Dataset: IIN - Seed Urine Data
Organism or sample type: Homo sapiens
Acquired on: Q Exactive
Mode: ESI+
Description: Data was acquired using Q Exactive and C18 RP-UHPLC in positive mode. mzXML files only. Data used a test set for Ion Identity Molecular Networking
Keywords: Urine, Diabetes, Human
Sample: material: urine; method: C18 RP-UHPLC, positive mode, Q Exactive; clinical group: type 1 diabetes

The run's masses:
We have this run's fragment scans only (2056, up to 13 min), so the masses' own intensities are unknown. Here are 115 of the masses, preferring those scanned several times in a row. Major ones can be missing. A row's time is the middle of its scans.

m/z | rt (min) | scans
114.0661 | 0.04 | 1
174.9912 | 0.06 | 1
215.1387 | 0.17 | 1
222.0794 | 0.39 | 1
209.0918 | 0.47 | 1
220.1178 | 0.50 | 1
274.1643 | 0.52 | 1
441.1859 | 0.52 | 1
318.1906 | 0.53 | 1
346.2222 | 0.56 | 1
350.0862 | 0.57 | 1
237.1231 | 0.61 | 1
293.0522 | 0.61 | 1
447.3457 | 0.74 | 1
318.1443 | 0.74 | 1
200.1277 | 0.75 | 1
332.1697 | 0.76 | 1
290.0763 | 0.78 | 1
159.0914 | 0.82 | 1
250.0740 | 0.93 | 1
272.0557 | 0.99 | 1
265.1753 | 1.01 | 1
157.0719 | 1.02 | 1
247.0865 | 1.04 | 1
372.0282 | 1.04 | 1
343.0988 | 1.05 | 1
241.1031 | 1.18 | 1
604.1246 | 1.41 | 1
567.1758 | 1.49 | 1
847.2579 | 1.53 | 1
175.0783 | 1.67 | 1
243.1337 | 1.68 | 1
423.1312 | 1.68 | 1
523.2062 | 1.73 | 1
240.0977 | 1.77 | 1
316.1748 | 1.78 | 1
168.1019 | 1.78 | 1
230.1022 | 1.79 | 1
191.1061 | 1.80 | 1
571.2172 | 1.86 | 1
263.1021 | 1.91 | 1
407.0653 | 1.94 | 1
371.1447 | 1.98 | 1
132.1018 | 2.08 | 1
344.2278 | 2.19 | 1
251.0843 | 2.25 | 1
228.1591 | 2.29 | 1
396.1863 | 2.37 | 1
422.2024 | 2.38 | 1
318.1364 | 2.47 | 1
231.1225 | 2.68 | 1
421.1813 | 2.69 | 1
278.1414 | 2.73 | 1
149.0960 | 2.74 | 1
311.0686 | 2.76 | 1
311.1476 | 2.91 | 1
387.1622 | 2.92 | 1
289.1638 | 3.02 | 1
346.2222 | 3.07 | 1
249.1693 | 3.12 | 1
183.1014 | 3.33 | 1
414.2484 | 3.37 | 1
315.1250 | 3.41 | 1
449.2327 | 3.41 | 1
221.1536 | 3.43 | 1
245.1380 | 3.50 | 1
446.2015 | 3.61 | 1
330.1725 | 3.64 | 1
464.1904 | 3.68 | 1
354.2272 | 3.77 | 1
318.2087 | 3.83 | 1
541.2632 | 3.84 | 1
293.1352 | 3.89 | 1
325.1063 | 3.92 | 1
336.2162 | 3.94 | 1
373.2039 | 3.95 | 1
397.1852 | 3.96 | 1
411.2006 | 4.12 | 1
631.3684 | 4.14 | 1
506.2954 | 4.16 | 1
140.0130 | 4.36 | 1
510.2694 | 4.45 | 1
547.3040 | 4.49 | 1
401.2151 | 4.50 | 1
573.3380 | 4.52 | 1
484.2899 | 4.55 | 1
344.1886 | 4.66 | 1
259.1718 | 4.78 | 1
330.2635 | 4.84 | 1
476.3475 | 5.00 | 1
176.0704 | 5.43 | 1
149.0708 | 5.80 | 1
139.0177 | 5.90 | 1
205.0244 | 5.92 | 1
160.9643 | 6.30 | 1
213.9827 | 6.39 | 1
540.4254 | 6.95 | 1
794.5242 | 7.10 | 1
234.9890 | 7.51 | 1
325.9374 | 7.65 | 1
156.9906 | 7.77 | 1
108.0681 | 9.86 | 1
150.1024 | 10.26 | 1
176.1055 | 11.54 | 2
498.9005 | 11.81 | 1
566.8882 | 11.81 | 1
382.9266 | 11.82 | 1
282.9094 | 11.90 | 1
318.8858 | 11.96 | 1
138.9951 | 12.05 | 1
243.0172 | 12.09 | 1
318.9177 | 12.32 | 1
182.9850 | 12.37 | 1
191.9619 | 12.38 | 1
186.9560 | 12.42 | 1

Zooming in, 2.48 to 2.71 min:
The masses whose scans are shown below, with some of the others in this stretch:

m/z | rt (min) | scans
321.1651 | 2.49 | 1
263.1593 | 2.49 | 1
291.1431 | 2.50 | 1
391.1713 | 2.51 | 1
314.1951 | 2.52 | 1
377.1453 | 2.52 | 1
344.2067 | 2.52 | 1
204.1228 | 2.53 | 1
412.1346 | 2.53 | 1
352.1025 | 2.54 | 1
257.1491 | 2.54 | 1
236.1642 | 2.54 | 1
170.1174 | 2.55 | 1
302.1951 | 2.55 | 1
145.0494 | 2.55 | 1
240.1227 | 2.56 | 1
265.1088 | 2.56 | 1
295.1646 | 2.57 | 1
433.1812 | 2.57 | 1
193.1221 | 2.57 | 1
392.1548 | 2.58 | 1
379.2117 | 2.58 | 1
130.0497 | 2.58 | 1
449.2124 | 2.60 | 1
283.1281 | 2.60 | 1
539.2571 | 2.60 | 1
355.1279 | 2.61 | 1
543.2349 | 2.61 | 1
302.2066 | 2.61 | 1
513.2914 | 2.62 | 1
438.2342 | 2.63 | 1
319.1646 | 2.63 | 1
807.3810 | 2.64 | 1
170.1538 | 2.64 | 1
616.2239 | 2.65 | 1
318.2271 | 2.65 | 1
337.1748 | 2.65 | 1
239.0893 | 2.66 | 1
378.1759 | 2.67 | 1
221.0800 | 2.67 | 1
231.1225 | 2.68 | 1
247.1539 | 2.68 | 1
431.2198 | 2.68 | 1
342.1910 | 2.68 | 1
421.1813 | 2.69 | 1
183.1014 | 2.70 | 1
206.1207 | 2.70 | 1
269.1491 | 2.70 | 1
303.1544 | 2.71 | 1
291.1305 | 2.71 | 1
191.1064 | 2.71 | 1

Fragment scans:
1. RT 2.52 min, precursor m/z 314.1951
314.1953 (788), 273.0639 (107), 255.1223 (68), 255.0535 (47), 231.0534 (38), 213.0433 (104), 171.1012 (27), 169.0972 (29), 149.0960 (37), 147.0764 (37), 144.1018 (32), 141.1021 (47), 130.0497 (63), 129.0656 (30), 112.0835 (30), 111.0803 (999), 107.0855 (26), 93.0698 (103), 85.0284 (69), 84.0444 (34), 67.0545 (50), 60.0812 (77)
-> Fragments with one fitting formula: 130.0497 C5H8NO3+, 111.0803 C7H11O+, 93.0698 C7H9+, 85.0284 C4H5O2+, 60.0812 C3H10N+. Formula candidates: C16H28NO5+, score 0.14. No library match.

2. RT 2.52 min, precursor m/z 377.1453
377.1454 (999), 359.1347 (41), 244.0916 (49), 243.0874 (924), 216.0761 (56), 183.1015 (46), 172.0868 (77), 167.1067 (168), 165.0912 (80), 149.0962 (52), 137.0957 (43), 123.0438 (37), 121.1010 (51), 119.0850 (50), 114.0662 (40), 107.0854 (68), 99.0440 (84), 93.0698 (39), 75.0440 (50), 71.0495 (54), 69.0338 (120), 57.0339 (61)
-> Tentative: Riboflavin (C17H20N4O6, [M+H]+), Cc1cc2nc3c(O)nc(=O)nc-3n(CC(O)C(O)C(O)CO)c2cc1C, or a close isomer. Compound class: Organoheterocyclic compounds / Pteridines and derivatives.
Fragment ions:
377.1454 C17H21N4O6+ (precursor)
359.1347 C17H19N4O5+ loss of H2O
243.0874 C12H11N4O2+ loss of C5H10O4
216.0761 C11H10N3O2+ loss of C6H11NO4
172.0868 C10H10N3+
99.0440 C5H7O2+
75.0440 C3H7O2+
71.0495 C4H7O+
69.0338 C4H5O+
57.0339 C3H5O+

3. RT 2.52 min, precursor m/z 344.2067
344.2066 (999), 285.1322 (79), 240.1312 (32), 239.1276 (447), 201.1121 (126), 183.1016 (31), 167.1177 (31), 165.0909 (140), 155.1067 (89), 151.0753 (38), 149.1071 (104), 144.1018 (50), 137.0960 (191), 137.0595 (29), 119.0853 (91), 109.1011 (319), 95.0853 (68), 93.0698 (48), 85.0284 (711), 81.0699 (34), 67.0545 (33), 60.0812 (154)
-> Lipid: CAR 10:2;O2 (C17H29NO6, [M+H]+).
Fragment ions:
344.2066 C17H30NO6+ (precursor)
285.1322 C14H21O6+ loss of C3H9N
239.1276 C13H19O4+ loss of C4H11NO2
201.1121 C10H17O4+ loss of C7H13NO2
183.1016 C10H15O3+ loss of C7H15NO3
165.0909 C10H13O2+ loss of C7H17NO4
155.1067 C9H15O2+ loss of C8H15NO4
151.0753 C9H11O2+ loss of C8H19NO4
144.1018 C7H14NO2+
137.0960 C9H13O+
137.0595 C8H9O2+
119.0853 C9H11+
109.1011 C8H13+
95.0853 C7H11+
93.0698 C7H9+
85.0284 C4H5O2+
81.0699 C6H9+
67.0545 C5H7+
60.0812 C3H10N+

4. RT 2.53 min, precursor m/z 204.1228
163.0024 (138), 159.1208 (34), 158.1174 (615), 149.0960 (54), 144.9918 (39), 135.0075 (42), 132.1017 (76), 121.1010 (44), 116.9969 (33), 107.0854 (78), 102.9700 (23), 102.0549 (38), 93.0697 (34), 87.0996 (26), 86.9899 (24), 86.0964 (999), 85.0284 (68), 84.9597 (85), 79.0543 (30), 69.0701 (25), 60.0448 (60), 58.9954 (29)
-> The ion is C9H18NO4+. Likely class: Carboxylic acids and derivatives.
Fragment ions:
158.1174 C8H16NO2+ loss of CH2O2
132.1017 C6H14NO2+ loss of C3H4O2
107.0854 C8H11+
86.0964 C5H12N+ loss of C4H6O4
85.0284 C4H5O2+ loss of C5H13NO2
60.0448 C2H6NO+ loss of C7H12O3

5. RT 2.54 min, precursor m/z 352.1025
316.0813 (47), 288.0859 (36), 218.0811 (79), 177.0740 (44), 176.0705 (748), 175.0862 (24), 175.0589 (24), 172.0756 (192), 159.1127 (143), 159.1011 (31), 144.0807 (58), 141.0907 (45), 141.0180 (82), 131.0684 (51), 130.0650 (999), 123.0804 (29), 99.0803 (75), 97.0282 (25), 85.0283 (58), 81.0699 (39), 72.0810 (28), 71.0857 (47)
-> Ion C16H18NO8+, likely [M+H]+ of C16H17NO8; structure open.
Chance of each structure for C16H17NO8 [M+H]+:
19% O=C(O)Cc1cn(C2OC(C(=O)O)C(O)C(O)C2O)c2ccccc12 (in silico)
4% Indolylacetylglucuronide, O=C(Cc1c[nH]c2ccccc12)OC1OC(C(=O)O)C(O)C(O)C1O
77% none of these
Fragment ions:
316.0813 C16H14NO6+ loss of 2 H2O
218.0811 C12H12NO3+ loss of C4H6O5
176.0705 C10H10NO2+ loss of C6H8O6
172.0756 C11H10NO+ loss of C5H8O7
144.0807 C10H10N+
141.0907 C8H13O2+
141.0180 C6H5O4+
130.0650 C9H8N+
99.0803 C6H11O+
85.0283 C4H5O2+
71.0857 C5H11+

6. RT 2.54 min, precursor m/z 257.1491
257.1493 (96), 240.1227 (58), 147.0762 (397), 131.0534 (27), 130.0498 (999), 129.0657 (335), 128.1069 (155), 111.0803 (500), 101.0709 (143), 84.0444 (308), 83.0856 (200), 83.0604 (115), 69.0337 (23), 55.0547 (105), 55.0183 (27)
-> The ion is C12H21N2O4+. Likely class: Carboxylic acids and derivatives.
Fragment ions:
257.1493 C12H21N2O4+ (precursor)
240.1227 C12H18NO4+ loss of NH3
147.0762 C5H11N2O3+ loss of C7H10O
130.0498 C5H8NO3+ loss of C7H13NO
129.0657 C5H9N2O2+ loss of C7H12O2
128.1069 C7H14NO+ loss of C5H7NO3
111.0803 C7H11O+ loss of C5H10N2O3
101.0709 C4H9N2O+ loss of C8H12O3
84.0444 C4H6NO+ loss of C8H15NO3
83.0856 C6H11+ loss of C6H10N2O4
83.0604 C4H7N2+ loss of C8H14O4
55.0547 C4H7+

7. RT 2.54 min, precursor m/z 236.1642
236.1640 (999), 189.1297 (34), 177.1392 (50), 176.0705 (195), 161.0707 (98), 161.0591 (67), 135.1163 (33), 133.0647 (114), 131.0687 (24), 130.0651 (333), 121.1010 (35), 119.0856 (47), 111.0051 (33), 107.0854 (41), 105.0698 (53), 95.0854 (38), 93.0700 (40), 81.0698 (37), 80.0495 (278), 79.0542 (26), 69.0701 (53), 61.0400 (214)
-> The ion is C14H22NO2+.

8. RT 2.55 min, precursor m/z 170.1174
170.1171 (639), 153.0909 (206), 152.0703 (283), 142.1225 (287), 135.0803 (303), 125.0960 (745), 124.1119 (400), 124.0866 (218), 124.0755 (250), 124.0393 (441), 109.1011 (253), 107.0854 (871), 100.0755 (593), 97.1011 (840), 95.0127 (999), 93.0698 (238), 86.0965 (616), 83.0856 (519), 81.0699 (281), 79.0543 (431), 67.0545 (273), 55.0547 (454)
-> The ion is C9H16NO2+.
Fragment ions:
170.1171 C9H16NO2+ (precursor)
153.0909 C9H13O2+ loss of NH3
142.1225 C8H16NO+ loss of CO
135.0803 C9H11O+ loss of H2O + NH3
125.0960 C8H13O+ loss of CH3NO
124.1119 C8H14N+ loss of CH2O2
124.0755 C7H10NO+ loss of C2H6O
109.1011 C8H13+ loss of CH3NO2
107.0854 C8H11+ loss of CH5NO2
100.0755 C5H10NO+ loss of C4H6O
97.1011 C7H13+ loss of C2H3NO2
93.0698 C7H9+ loss of C2H7NO2
86.0965 C5H12N+ loss of C4H4O2
83.0856 C6H11+ loss of C3H5NO2
81.0699 C6H9+ loss of C3H7NO2
79.0543 C6H7+ loss of C3H9NO2
67.0545 C5H7+ loss of C4H9NO2
55.0547 C4H7+ loss of C5H9NO2

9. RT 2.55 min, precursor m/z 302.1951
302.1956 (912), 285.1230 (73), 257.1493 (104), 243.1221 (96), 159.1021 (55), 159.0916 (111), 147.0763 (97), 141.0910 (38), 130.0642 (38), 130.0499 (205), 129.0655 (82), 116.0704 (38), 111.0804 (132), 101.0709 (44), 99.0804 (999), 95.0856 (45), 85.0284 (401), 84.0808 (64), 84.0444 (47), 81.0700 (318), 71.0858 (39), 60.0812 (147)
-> Fragments are those of a acylcarnitine. Mass fits CAR 8:1;O, C15H27NO5, as [M+H]+.
Fragment ions:
302.1956 C15H28NO5+ (precursor)
243.1221 C12H19O5+ loss of C3H9N
159.1021 C8H15O3+ loss of C7H13NO2
130.0499 C5H8NO3+ loss of C10H20O2
111.0804 C7H11O+ loss of C8H17NO4
99.0804 C6H11O+
95.0856 C7H11+
85.0284 C4H5O2+
84.0808 C5H10N+
84.0444 C4H6NO+
81.0700 C6H9+
60.0812 C3H10N+

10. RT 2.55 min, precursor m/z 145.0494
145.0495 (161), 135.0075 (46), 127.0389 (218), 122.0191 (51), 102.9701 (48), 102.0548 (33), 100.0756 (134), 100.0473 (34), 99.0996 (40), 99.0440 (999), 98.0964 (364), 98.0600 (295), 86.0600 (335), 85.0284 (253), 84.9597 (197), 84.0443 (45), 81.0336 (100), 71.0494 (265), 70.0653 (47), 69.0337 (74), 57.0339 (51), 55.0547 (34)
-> The ion is C6H9O4+.
Fragment ions:
145.0495 C6H9O4+ (precursor)
127.0389 C6H7O3+ loss of H2O
99.0440 C5H7O2+ loss of CH2O2
85.0284 C4H5O2+ loss of C2H4O2
81.0336 C5H5O+ loss of CH2O2 + H2O
71.0494 C4H7O+ loss of C2H2O3
69.0337 C4H5O+ loss of C2H4O3
57.0339 C3H5O+ loss of C3H4O3

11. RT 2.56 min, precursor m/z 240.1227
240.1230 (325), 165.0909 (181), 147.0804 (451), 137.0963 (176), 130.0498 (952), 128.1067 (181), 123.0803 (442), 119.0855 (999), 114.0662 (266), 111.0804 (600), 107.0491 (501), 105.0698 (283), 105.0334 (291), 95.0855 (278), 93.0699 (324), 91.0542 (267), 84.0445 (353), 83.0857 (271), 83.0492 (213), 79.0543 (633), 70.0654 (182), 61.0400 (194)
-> The ion is C12H18NO4+. Likely class: Carboxylic acids and derivatives.
Fragment ions:
240.1230 C12H18NO4+ (precursor)
165.0909 C10H13O2+ loss of C2H5NO2
147.0804 C10H11O+ loss of C2H7NO3
137.0963 C9H13O+ loss of C3H5NO3
130.0498 C5H8NO3+ loss of C7H10O
128.1067 C7H14NO+ loss of C5H4O3
123.0803 C8H11O+ loss of C4H7NO3
119.0855 C9H11+ loss of C3H7NO4
111.0804 C7H11O+ loss of C5H7NO3
107.0491 C7H7O+ loss of C5H11NO3
105.0698 C8H9+ loss of C4H9NO4
105.0334 C7H5O+ loss of C5H13NO3
95.0855 C7H11+ loss of C5H7NO4
93.0699 C7H9+ loss of C5H9NO4
91.0542 C7H7+ loss of C5H11NO4
84.0445 C4H6NO+ loss of C8H12O3
83.0857 C6H11+ loss of C6H7NO4
83.0492 C5H7O+ loss of C7H11NO3
79.0543 C6H7+ loss of C6H11NO4
70.0654 C4H8N+ loss of C8H10O4

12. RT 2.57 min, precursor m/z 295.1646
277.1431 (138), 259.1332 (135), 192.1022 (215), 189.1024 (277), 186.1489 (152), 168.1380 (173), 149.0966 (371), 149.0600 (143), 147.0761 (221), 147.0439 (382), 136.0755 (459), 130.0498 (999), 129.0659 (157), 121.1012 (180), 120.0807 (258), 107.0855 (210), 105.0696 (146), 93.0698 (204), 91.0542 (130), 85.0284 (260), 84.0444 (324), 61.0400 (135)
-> Ion formula probably C15H23N2O4+. Another ion of the same compound would help confirm this.
Fragment ions:
192.1022 C11H14NO2+ loss of C4H9NO2
189.1024 C11H13N2O+ loss of C4H10O3
186.1489 C10H20NO2+ loss of C5H3NO2
168.1380 C10H18NO+ loss of C5H5NO3
149.0966 C10H13O+ loss of C5H10N2O3
149.0600 C9H9O2+ loss of C6H14N2O2
147.0761 C5H11N2O3+ loss of C10H12O
147.0439 C9H7O2+ loss of C6H16N2O2
136.0755 C8H10NO+ loss of C7H13NO3
130.0498 C5H8NO3+ loss of C10H15NO
129.0659 C5H9N2O2+ loss of C10H14O2
121.1012 C9H13+ loss of C6H10N2O4
120.0807 C8H10N+ loss of C7H13NO4
107.0855 C8H11+ loss of C7H12N2O4
105.0696 C8H9+ loss of C7H14N2O4
93.0698 C7H9+
91.0542 C7H7+
85.0284 C4H5O2+
84.0444 C4H6NO+

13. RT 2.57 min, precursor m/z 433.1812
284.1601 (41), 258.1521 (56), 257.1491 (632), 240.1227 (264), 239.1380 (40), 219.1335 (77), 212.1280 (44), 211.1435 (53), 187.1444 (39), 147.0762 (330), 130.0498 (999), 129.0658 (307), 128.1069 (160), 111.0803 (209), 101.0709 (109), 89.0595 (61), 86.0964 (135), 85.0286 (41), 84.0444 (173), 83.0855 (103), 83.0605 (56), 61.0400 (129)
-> Ion C18H29N2O10+, likely [M+H]+ of C18H28N2O10; structure open. Likely class: Carboxylic acids and derivatives.
Fragment ions:
257.1491 C12H21N2O4+ loss of C6H8O6
240.1227 C12H18NO4+ loss of C6H11NO6
219.1335 C9H19N2O4+
212.1280 C11H18NO3+
211.1435 C11H19N2O2+
147.0762 C5H11N2O3+
130.0498 C5H8NO3+
129.0658 C5H9N2O2+
128.1069 C7H14NO+
111.0803 C7H11O+
101.0709 C4H9N2O+
89.0595 C4H9O2+
86.0964 C5H12N+
85.0286 C4H5O2+
84.0444 C4H6NO+
83.0855 C6H11+
83.0605 C4H7N2+

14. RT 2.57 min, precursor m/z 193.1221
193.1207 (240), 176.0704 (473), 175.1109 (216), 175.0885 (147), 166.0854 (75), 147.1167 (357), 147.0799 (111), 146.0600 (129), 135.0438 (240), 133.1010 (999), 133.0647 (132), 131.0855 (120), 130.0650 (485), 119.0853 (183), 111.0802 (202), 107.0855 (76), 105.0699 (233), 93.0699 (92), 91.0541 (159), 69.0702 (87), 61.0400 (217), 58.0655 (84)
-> The ion is C12H17O2+.
Chance of each structure for C12H18O3 [M+H-H2O]+:
35% Jasmonic acid, CCC=CCC1C(=O)CCC1CC(=O)O
65% none of these
Fragment ions:
193.1207 C12H17O2+ (precursor)
175.1109 C12H15O+ loss of H2O
147.1167 C11H15+ loss of CH2O2
147.0799 C10H11O+ loss of C2H6O
135.0438 C8H7O2+ loss of C4H10
133.1010 C10H13+ loss of C2H4O2
133.0647 C9H9O+ loss of C3H8O
131.0855 C10H11+ loss of C2H6O2
119.0853 C9H11+ loss of C3H6O2
111.0802 C7H11O+ loss of C5H6O
107.0855 C8H11+ loss of C4H6O2
105.0699 C8H9+ loss of C4H8O2
93.0699 C7H9+ loss of C5H8O2
91.0541 C7H7+ loss of C5H10O2
69.0702 C5H9+ loss of C7H8O2

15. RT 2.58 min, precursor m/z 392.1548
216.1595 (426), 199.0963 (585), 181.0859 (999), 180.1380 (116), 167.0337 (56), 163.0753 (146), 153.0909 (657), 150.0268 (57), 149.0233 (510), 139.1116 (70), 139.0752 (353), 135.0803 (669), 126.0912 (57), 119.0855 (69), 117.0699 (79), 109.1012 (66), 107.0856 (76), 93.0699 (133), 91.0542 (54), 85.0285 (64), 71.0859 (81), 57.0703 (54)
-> The ion is C16H26NO10+.
Fragment ions:
216.1595 C11H22NO3+ loss of C5H4O7
199.0963 C10H15O4+ loss of C6H11NO6
181.0859 C10H13O3+
180.1380 C11H18NO+
167.0337 C8H7O4+
163.0753 C10H11O2+
153.0909 C9H13O2+
149.0233 C8H5O3+
139.1116 C9H15O+
139.0752 C8H11O2+
135.0803 C9H11O+
119.0855 C9H11+
117.0699 C9H9+
109.1012 C8H13+
107.0856 C8H11+
93.0699 C7H9+
91.0542 C7H7+
85.0285 C4H5O2+
71.0859 C5H11+
57.0703 C4H9+

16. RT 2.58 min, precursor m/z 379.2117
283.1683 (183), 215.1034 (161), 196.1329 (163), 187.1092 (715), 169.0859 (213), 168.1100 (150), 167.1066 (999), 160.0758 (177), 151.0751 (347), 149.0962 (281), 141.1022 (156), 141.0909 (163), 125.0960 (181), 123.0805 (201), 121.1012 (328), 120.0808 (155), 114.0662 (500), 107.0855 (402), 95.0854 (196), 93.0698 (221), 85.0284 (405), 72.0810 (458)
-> Fragments with one fitting formula: 149.0962 C10H13O+, 141.1022 C7H13N2O+, 141.0909 C8H13O2+, 125.0960 C8H13O+, 123.0805 C8H11O+, 121.1012 C9H13+, 120.0808 C8H10N+, 114.0662 C4H8N3O+, 107.0855 C8H11+, 95.0854 C7H11+, 93.0698 C7H9+, 85.0284 C4H5O2+, 72.0810 C4H10N+. Formula: undetermined. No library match.

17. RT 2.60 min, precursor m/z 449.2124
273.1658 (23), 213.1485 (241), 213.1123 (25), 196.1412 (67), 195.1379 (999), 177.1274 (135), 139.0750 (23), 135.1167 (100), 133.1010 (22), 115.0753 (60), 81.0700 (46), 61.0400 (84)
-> Ion formula probably C19H33N2O10+. Another ion of the same compound would help confirm this.
Fragment ions:
213.1485 C12H21O3+
195.1379 C12H19O2+
177.1274 C12H17O+
135.1167 C10H15+
115.0753 C6H11O2+
81.0700 C6H9+

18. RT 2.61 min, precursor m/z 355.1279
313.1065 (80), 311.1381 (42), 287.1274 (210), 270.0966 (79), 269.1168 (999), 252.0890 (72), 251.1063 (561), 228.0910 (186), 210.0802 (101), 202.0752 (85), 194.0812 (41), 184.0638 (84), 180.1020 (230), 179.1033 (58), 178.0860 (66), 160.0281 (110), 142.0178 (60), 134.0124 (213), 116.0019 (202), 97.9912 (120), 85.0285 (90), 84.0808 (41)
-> Reads as calcium adduct ion (CaC13H23N4O5+).

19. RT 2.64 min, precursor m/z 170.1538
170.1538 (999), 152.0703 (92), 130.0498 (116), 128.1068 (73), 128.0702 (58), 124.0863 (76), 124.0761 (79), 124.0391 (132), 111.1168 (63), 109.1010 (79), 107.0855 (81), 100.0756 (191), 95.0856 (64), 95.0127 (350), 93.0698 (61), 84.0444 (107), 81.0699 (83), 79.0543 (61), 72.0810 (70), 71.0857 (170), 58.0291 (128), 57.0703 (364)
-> Ion formula probably C10H20NO+.
Fragment ions:
170.1538 C10H20NO+ (precursor)
128.1068 C7H14NO+ loss of C3H6
111.1168 C8H15+ loss of C2H5NO
109.1010 C8H13+ loss of C2H7NO
107.0855 C8H11+
100.0756 C5H10NO+ loss of C5H10
95.0856 C7H11+ loss of C3H9NO
93.0698 C7H9+
84.0444 C4H6NO+ loss of C6H14
81.0699 C6H9+ loss of C4H11NO
79.0543 C6H7+
72.0810 C4H10N+ loss of C6H10O
71.0857 C5H11+ loss of C5H9NO
58.0291 C2H4NO+ loss of C8H16
57.0703 C4H9+ loss of C6H11NO

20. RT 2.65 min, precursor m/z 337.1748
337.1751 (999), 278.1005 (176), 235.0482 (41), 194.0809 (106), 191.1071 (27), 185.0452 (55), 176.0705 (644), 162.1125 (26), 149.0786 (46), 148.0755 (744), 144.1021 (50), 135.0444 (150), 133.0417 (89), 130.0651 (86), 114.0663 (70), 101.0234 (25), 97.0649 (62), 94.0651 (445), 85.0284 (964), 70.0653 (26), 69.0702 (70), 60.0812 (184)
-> Ion formula probably C17H25N2O5+.
Chance of each structure for C17H24N2O5 [M+H]+:
14% C[N+](C)(C)CC(CC(=O)[O-])OC(=O)CCC(=O)Nc1ccccc1 (in silico)
86% none of these
Fragment ions:
337.1751 C17H25N2O5+ (precursor)
194.0809 C10H12NO3+ loss of C7H13NO2
185.0452 C8H9O5+ loss of C9H16N2
176.0705 C10H10NO2+ loss of C7H15NO3
148.0755 C9H10NO+ loss of C8H15NO4
144.1021 C7H14NO2+ loss of C10H11NO3
135.0444 C8H7O2+
130.0651 C9H8N+
97.0649 C6H9O+
94.0651 C6H8N+
85.0284 C4H5O2+
69.0702 C5H9+
60.0812 C3H10N+

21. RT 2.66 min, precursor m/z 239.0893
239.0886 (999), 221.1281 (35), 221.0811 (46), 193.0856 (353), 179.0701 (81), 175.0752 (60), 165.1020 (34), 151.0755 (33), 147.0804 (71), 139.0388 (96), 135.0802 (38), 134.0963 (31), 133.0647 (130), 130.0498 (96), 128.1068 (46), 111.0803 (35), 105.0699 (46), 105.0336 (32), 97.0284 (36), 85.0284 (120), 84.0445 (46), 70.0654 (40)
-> Fragments with one fitting formula: 165.1020 C9H13N2O+, 139.0388 C7H7O3+, 135.0802 C9H11O+, 134.0963 C9H12N+, 130.0498 C5H8NO3+, 111.0803 C7H11O+, 97.0284 C5H5O2+, 85.0284 C4H5O2+, 84.0445 C4H6NO+, 70.0654 C4H8N+. Formula: undetermined. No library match.

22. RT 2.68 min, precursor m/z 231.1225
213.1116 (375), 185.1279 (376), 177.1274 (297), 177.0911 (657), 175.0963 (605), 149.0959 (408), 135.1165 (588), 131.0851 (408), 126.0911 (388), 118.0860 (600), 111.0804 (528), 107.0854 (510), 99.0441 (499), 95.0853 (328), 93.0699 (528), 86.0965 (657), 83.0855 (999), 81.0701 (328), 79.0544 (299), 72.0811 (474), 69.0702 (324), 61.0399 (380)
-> Precursor loses H2O to 213.1116, 3 H2O to 177.0911, C6H10O5 to 69.0702. Fragments with one fitting formula: 126.0911 C7H12NO+, 111.0804 C7H11O+, 107.0854 C8H11+, 99.0441 C5H7O2+, 95.0853 C7H11+, 93.0699 C7H9+, 86.0965 C5H12N+, 83.0855 C6H11+, 81.0701 C6H9+, 79.0544 C6H7+, 72.0811 C4H10N+, 69.0702 C5H9+. Formula: undetermined. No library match.

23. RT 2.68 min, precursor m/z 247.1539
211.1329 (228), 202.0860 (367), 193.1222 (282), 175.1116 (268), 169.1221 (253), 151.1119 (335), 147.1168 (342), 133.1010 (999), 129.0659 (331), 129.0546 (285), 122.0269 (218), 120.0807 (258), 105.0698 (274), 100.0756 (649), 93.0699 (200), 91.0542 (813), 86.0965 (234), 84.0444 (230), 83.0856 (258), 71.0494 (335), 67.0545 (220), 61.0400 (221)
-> Precursor loses 2 H2O to 211.1329, 3 H2O to 193.1222. Fragments with one fitting formula: 169.1221 C10H17O2+, 129.0546 C6H9O3+, 120.0807 C8H10N+, 100.0756 C5H10NO+, 86.0965 C5H12N+, 84.0444 C4H6NO+, 83.0856 C6H11+, 71.0494 C4H7O+, 67.0545 C5H7+. Formula: undetermined. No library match.

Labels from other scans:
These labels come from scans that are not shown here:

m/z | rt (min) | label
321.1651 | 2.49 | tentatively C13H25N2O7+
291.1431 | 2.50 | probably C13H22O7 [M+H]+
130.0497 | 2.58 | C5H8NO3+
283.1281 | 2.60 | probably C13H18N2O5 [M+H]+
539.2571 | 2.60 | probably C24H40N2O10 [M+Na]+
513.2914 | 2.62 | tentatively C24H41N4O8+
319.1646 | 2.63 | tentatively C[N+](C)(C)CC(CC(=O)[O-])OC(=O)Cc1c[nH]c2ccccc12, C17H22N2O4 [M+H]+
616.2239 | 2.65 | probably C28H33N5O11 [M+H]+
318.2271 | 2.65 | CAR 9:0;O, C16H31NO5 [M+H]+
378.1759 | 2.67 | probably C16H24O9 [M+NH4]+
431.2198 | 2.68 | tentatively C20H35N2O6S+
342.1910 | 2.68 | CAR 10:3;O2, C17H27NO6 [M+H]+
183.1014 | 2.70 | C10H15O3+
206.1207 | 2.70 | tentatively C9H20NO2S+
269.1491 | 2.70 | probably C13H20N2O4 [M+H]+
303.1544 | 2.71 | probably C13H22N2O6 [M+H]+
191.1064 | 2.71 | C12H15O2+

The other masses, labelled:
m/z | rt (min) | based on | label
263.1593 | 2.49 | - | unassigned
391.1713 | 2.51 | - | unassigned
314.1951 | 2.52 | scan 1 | unassigned
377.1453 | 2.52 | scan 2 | tentatively Riboflavin or an isomer, C17H20N4O6 [M+H]+
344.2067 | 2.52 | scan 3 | CAR 10:2;O2, C17H29NO6 [M+H]+
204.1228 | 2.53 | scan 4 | C9H18NO4+
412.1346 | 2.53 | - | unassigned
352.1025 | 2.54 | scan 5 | probably C16H17NO8 [M+H]+
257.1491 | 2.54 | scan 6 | C12H21N2O4+
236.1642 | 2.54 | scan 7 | probably C14H22NO2+
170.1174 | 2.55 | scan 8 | C9H16NO2+
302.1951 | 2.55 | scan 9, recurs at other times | CAR 8:1;O, C15H27NO5 [M+H]+ (perhaps background, or a peak's tail)
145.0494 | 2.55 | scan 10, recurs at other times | C6H9O4+ (perhaps background, or a peak's tail)
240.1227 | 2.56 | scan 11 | C12H18NO4+
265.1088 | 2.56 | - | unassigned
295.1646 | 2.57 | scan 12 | tentatively C15H23N2O4+
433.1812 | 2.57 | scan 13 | probably C18H28N2O10 [M+H]+
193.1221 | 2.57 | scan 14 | C12H17O2+
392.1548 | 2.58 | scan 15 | C16H26NO10+
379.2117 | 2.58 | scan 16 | unassigned
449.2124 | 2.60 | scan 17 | tentatively C19H33N2O10+
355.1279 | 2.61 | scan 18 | probably a calcium adduct ion
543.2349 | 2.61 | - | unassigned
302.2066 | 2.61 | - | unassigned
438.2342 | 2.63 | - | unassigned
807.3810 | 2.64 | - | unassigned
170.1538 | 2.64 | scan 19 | tentatively C10H20NO+
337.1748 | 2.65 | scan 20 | tentatively C17H25N2O5+
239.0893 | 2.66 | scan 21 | unassigned
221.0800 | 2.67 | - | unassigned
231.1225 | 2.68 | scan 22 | unassigned
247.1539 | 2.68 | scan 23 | unassigned
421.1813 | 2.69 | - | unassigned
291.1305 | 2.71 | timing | probably [M+Na]+ of the molecule that gives 269.1491 (C13H20N2O4)

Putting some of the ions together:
- At 2.70 min, 2 masses probably come from one molecule, C13H20N2O4: 269.1491 [M+H]+ and 291.1305 [M+Na]+.